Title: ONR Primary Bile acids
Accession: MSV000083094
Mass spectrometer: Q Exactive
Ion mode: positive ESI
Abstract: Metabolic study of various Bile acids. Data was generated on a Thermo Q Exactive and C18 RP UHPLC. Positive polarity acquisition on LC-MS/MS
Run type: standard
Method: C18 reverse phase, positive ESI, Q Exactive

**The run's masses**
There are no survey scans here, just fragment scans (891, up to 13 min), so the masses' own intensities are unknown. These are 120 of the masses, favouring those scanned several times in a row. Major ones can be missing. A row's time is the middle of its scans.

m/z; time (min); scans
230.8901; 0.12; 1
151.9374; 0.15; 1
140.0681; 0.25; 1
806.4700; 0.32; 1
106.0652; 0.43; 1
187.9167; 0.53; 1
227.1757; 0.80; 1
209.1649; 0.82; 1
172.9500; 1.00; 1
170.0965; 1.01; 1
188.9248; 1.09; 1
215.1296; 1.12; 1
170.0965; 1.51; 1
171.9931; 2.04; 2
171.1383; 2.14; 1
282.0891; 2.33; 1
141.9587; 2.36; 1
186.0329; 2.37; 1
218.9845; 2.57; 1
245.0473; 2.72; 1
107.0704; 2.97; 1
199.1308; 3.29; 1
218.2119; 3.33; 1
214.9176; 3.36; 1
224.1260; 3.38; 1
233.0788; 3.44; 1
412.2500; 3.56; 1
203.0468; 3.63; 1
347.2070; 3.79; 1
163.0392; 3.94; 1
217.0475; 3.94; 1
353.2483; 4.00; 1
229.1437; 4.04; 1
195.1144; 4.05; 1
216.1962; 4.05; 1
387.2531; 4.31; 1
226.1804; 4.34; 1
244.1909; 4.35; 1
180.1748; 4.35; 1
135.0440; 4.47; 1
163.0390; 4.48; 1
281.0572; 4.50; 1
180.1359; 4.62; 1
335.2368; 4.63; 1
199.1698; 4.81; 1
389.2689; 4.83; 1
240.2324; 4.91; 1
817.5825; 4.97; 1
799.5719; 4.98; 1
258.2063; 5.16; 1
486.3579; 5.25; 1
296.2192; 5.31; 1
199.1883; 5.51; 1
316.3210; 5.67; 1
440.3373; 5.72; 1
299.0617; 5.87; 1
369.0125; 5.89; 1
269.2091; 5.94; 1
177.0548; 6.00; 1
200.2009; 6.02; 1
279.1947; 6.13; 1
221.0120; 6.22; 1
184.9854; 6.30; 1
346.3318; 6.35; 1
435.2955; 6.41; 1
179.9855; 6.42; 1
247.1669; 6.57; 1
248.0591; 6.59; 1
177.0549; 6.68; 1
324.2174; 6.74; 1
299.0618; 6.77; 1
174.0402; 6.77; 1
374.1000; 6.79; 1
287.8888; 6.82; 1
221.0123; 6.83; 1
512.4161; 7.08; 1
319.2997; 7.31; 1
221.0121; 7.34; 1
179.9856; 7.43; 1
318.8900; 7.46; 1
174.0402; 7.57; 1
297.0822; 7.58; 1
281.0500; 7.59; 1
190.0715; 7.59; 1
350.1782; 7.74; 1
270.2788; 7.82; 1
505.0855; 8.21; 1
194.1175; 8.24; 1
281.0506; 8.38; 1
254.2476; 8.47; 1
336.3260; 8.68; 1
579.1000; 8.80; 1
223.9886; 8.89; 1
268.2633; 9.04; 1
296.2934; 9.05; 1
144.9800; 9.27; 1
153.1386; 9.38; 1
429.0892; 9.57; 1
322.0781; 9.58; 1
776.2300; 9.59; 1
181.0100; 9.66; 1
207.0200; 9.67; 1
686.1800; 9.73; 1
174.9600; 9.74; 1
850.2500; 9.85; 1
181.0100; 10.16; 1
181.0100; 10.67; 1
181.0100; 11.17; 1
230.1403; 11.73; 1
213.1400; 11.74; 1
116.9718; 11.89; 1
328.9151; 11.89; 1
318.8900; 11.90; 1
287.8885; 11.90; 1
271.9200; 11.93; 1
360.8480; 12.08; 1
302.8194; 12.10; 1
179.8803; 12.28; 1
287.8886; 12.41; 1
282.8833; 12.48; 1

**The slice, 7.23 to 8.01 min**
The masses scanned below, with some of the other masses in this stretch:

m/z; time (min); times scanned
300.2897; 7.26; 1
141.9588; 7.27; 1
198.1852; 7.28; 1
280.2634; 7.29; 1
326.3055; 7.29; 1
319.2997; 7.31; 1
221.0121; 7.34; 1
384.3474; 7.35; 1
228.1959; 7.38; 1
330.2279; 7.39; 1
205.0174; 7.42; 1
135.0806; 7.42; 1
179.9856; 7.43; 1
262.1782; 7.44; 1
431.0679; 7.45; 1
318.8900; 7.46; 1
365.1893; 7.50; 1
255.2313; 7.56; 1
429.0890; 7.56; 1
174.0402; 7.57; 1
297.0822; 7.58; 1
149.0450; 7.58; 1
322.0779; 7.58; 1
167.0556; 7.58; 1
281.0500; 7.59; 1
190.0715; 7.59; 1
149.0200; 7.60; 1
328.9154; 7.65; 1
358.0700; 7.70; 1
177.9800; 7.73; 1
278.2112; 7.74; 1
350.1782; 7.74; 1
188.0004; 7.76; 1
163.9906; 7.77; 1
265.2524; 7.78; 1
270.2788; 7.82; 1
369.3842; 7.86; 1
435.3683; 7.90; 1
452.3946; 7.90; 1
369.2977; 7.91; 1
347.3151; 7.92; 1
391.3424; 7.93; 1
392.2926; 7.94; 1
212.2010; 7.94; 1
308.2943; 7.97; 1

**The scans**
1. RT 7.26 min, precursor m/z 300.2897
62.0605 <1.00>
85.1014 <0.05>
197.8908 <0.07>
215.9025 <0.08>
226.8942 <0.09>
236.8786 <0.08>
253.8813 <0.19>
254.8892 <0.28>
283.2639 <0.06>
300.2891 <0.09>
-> N-acylethanolamine; NAE 16:0; C18H37NO2; [M+H]+. The spectrum gives chain length, not branching or attachment site.

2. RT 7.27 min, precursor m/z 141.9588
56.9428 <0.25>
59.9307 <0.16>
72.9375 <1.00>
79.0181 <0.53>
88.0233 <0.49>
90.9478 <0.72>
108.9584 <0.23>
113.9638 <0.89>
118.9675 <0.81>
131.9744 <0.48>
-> Reads as inorganic or metal-containing ion.

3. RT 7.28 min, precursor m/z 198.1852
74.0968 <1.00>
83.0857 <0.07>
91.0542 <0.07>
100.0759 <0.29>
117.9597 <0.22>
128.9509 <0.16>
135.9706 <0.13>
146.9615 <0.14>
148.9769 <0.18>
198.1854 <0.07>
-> Assigned product ions: 100.0759 C5H10NO+, 91.0542 C7H7+, 74.0968 C4H12N+. C12H24NO+; most likely C12H23NO as [M+H]+. No structure assigned.

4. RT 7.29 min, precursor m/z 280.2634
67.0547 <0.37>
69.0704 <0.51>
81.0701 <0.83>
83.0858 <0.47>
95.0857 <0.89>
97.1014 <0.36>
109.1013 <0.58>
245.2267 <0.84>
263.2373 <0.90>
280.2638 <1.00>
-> Neutral losses: NH3 to 263.2373, H2O + NH3 to 245.2267. A weak lead: FA 18:2 amide, C18H33NO, [M+H]+.

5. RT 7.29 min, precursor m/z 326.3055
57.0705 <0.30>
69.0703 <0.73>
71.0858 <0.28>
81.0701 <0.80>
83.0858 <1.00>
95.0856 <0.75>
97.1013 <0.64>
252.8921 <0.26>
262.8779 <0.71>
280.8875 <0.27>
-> The ion is C20H40NO2+.

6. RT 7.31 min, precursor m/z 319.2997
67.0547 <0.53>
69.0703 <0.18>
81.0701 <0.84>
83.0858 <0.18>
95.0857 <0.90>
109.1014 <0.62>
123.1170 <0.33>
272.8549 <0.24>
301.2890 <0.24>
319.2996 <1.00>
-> Neutral losses: H2O to 301.2890. C22H39O+; most likely C22H40O2 as [M+H-H2O]+. No structure assigned.

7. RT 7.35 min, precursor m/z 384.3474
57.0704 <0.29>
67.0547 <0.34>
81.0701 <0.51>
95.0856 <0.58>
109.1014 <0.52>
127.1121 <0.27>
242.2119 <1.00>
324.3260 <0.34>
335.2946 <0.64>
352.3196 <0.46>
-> The ion is C23H46NO3+.

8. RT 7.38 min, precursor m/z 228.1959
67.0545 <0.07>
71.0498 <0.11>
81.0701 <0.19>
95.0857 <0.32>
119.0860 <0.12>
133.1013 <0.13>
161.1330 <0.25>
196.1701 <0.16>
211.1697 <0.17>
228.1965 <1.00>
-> The ion is C13H26NO2+.

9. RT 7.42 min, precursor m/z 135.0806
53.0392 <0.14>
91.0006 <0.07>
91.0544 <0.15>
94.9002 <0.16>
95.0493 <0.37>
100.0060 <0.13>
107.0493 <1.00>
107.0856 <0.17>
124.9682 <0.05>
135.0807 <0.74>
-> Fragments: 107.0856 C8H11+, 107.0493 C7H7O+, 95.0493 C6H7O+, 91.0544 C7H7+. The ion is C9H11O+. Likely class: Phenol ethers.

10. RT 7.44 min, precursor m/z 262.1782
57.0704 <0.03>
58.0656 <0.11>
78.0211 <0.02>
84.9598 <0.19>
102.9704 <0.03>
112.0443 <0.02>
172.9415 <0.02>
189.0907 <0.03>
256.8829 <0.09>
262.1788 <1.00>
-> Formula: undetermined. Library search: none.

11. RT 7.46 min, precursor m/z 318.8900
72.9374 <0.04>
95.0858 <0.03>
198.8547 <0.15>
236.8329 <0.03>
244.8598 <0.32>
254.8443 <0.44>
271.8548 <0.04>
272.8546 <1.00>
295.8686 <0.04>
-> Reads as inorganic or metal-containing ion.

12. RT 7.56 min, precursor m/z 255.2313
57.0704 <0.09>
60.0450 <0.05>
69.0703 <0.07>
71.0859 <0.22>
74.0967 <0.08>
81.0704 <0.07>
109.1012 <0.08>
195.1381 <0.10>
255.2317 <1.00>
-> Formula: undetermined. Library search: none.

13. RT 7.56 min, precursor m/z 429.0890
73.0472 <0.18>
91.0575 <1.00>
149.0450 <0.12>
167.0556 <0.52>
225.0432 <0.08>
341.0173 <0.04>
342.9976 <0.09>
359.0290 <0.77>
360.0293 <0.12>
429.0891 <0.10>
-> Reads as siloxane background ion.

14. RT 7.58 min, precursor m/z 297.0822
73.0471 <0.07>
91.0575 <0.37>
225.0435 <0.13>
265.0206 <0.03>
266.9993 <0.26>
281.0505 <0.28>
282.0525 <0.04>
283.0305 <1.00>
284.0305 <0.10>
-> Reads as iron adduct ion (FeC10H25O4S+).

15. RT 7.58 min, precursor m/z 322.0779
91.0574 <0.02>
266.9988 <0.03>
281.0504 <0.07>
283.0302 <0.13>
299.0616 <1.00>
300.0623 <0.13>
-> Reads as siloxane background ion.

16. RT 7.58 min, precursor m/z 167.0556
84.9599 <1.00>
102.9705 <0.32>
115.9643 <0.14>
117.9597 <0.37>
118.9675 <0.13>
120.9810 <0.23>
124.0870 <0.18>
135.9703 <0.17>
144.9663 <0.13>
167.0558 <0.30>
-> Formula: undetermined. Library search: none.

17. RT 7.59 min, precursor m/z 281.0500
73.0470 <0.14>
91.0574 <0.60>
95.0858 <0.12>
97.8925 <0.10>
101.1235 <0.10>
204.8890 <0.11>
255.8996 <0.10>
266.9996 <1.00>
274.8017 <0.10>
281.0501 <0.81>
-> Reads as siloxane background ion.

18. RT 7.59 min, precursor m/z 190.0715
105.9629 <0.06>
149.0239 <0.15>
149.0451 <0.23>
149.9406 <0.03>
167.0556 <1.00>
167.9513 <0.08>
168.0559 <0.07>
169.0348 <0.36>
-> Reads as siloxane background ion.

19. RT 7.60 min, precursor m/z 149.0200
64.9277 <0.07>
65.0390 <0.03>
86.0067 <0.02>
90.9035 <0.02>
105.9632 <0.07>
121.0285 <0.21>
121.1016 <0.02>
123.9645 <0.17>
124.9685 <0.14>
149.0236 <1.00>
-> Formula: undetermined. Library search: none.

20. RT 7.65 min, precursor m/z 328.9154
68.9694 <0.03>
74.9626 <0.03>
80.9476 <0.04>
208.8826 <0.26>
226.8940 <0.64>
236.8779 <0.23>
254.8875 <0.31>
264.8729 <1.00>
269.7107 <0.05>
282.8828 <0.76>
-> Reads as inorganic or metal-containing ion.

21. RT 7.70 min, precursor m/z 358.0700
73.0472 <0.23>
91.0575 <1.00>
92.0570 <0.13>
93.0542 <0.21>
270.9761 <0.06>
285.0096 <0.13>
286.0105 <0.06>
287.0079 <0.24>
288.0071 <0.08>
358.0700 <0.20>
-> Candidate ion formulas, none certain: C13H16N3O7S+ 0.17. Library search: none.

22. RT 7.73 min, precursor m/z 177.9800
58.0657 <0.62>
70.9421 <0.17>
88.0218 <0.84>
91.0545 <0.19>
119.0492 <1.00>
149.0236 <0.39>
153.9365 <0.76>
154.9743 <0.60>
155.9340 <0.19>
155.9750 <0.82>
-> Reads as inorganic or metal-containing ion.

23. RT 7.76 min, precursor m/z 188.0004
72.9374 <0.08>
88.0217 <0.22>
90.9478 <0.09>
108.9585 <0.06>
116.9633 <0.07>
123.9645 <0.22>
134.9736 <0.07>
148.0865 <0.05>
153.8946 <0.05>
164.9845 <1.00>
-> Reads as inorganic or metal-containing ion.

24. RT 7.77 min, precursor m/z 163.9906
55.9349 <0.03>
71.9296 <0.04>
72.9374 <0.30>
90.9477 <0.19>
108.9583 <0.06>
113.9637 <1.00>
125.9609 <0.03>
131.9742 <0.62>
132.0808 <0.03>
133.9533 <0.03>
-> Reads as inorganic or metal-containing ion.

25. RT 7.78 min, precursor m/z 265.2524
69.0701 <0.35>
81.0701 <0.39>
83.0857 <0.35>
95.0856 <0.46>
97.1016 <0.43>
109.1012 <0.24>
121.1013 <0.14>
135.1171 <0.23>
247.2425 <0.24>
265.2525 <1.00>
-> The ion is C18H33O+. Likely class: Fatty Acyls.

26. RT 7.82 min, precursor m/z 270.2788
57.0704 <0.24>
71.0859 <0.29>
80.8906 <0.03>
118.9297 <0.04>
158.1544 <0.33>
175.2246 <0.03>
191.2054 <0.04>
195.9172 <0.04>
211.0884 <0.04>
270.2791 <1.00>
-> C17H36NO+; most likely C17H35NO as [M+H]+. No structure assigned.
Structure candidates for C17H35NO [M+H]+, most likely first:
  N,N-bis(2-ethylhexyl)formamide, CCCCC(CC)CN(C=O)CC(CC)CCCC 28%
  N,N-dioctylformamide, CCCCCCCCN(C=O)CCCCCCCC 6%
  N-octylnonanamide, CCCCCCCCNC(=O)CCCCCCCC 4%
  not listed 62%

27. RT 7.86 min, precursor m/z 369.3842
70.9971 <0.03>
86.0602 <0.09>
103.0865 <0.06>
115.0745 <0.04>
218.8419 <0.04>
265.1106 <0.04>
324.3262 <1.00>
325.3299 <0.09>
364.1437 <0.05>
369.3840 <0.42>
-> The ion is C23H49N2O+.
Structure candidates for C23H48N2O [M+H]+, most likely first:
  Stearamidopropyl dimethylamine, CCCCCCCCCCCCCCCCCC(=O)NCCCN(C)C 27%
  N-[3-(dimethylamino)propyl]-16-methylheptadecanamide, CC(C)CCCCCCCCCCCCCCC(=O)NCCCN(C)C 4%
  not listed 69%

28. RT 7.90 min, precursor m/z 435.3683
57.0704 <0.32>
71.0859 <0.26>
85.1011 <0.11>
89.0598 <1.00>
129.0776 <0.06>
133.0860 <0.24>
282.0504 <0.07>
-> Peaks explained: 71.0859 C5H11+, 57.0704 C4H9+. C24H51O6+; most likely C24H50O6 as [M+H]+. No structure assigned.
Structure candidates for C24H50O6 [M+H]+, most likely first:
  CCCCCCCCCCCCCCOCCOCCOCCOCCOCCO 49%
  not listed 51%

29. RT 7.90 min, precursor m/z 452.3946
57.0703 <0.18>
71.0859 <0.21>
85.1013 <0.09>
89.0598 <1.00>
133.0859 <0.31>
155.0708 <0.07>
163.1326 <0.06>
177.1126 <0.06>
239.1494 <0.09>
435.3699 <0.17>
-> Comes out with scan 28, and together they fit one molecule, C24H50O6, as [M+H]+ there and [M+NH4]+ here. Tentatively CCCCCCCCCCCCCCOCCOCCOCCOCCOCCO or a related isomer (C24H50O6, [M+NH4]+).

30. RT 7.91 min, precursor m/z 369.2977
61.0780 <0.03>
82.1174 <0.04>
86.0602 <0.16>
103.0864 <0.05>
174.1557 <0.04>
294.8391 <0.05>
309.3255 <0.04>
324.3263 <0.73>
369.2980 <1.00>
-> The ion is C20H42NaO4+. This ion alone may not settle the call.

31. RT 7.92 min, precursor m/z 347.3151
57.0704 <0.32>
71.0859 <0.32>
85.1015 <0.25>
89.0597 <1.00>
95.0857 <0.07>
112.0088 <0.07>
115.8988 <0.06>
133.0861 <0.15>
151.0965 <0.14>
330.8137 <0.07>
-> Peaks explained: 151.0965 C6H15O4+, 95.0857 C7H11+, 85.1015 C6H13+, 71.0859 C5H11+, 57.0704 C4H9+. Likely 2-[2-(2-tetradecoxyethoxy)ethoxy]ethanol, CCCCCCCCCCCCCCOCCOCCOCCO or a close isomer (C20H42O4, [M+H]+).

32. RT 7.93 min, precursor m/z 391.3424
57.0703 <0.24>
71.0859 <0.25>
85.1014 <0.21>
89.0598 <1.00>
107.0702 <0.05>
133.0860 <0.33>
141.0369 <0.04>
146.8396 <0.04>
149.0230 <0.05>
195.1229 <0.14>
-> Tentatively 2-[2-[2-(2-tetradecoxyethoxy)ethoxy]ethoxy]ethanol, CCCCCCCCCCCCCCOCCOCCOCCOCCO or a related isomer (C22H46O5, [M+H]+).

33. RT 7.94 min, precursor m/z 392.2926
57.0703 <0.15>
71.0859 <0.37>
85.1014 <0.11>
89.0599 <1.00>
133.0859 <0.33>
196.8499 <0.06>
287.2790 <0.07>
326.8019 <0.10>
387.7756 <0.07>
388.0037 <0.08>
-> Candidate ion formulas, none certain: C20H43NO4P+ 0.42. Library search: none.

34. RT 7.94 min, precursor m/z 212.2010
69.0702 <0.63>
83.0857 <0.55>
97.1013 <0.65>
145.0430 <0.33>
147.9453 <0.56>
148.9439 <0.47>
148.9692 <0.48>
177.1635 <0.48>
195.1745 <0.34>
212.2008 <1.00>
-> Neutral losses: NH3 to 195.1745, H2O + NH3 to 177.1635. Best ion formula, uncertain: C13H26NO+. A better scan would help confirm this.

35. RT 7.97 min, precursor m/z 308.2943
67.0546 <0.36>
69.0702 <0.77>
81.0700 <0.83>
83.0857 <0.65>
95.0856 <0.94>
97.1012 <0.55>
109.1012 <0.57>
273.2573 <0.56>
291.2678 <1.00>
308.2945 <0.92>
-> Neutral losses: NH3 to 291.2678, H2O + NH3 to 273.2573. C20H38NO+; most likely C20H37NO as [M+H]+. No structure assigned.

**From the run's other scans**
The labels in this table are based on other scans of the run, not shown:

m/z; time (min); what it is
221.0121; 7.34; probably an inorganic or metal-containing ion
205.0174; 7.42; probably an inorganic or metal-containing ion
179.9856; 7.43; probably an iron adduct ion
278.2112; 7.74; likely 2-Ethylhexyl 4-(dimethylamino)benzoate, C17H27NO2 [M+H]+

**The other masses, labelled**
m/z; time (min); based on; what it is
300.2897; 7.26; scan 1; NAE 16:0, C18H37NO2 [M+H]+
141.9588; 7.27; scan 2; probably an inorganic or metal-containing ion
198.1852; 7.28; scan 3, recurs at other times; probably C12H23NO [M+H]+ (perhaps background, or a peak's tail)
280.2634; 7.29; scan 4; tentatively FA 18:2 amide, C18H33NO [M+H]+
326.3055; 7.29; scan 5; C20H40NO2+
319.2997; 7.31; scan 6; probably C22H40O2 [M+H-H2O]+
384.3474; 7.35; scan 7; C23H46NO3+
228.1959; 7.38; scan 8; C13H26NO2+
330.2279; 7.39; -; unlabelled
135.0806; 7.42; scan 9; C9H11O+
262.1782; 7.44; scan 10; unlabelled
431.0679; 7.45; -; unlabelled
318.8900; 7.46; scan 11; probably an inorganic or metal-containing ion
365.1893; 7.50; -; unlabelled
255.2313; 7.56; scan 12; unlabelled
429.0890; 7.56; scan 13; probably a siloxane background ion
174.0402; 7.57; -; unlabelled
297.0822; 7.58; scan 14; probably an iron adduct ion
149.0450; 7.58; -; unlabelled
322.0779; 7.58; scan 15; probably a siloxane background ion
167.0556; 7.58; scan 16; unlabelled
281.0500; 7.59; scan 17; probably a siloxane background ion
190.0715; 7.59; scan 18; probably a siloxane background ion
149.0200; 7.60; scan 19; unlabelled
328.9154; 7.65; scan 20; probably an inorganic or metal-containing ion
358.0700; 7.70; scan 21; unlabelled
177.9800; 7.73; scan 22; probably an inorganic or metal-containing ion
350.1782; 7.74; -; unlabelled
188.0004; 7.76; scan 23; probably an inorganic or metal-containing ion
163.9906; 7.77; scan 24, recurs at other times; probably an inorganic or metal-containing ion (perhaps background, or a peak's tail)
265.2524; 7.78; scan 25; C18H33O+
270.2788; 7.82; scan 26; probably C17H35NO [M+H]+
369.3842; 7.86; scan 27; C23H49N2O+
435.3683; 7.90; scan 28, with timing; probably [M+H]+ of the molecule that gives 452.3946 (tentatively CCCCCCCCCCCCCCOCCOCCOCCOCCOCCO or an isomer), usually a lab contaminant
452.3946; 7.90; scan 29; tentatively CCCCCCCCCCCCCCOCCOCCOCCOCCOCCO or an isomer, C24H50O6 [M+NH4]+, usually a lab contaminant
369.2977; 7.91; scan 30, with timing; probably [M+Na]+ of the molecule that gives 347.3151 (likely 2-[2-(2-tetradecoxyethoxy)ethoxy]ethanol or an isomer), usually a lab contaminant
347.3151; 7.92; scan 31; likely 2-[2-(2-tetradecoxyethoxy)ethoxy]ethanol or an isomer, C20H42O4 [M+H]+, usually a lab contaminant
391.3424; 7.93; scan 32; tentatively 2-[2-[2-(2-tetradecoxyethoxy)ethoxy]ethoxy]ethanol or an isomer, C22H46O5 [M+H]+, usually a lab contaminant
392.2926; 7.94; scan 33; unlabelled
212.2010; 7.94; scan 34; tentatively C13H26NO+
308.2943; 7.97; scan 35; probably C20H37NO [M+H]+

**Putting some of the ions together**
- At 7.90 min, 2 masses probably come from one molecule, tentatively CCCCCCCCCCCCCCOCCOCCOCCOCCOCCO or an isomer (C24H50O6), usually a lab contaminant: 452.3946 [M+NH4]+ and 435.3683 [M+H]+.
- At 7.92 min, 2 masses probably come from one molecule, likely 2-[2-(2-tetradecoxyethoxy)ethoxy]ethanol or an isomer (C20H42O4), usually a lab contaminant: 347.3151 [M+H]+ and 369.2977 [M+Na]+.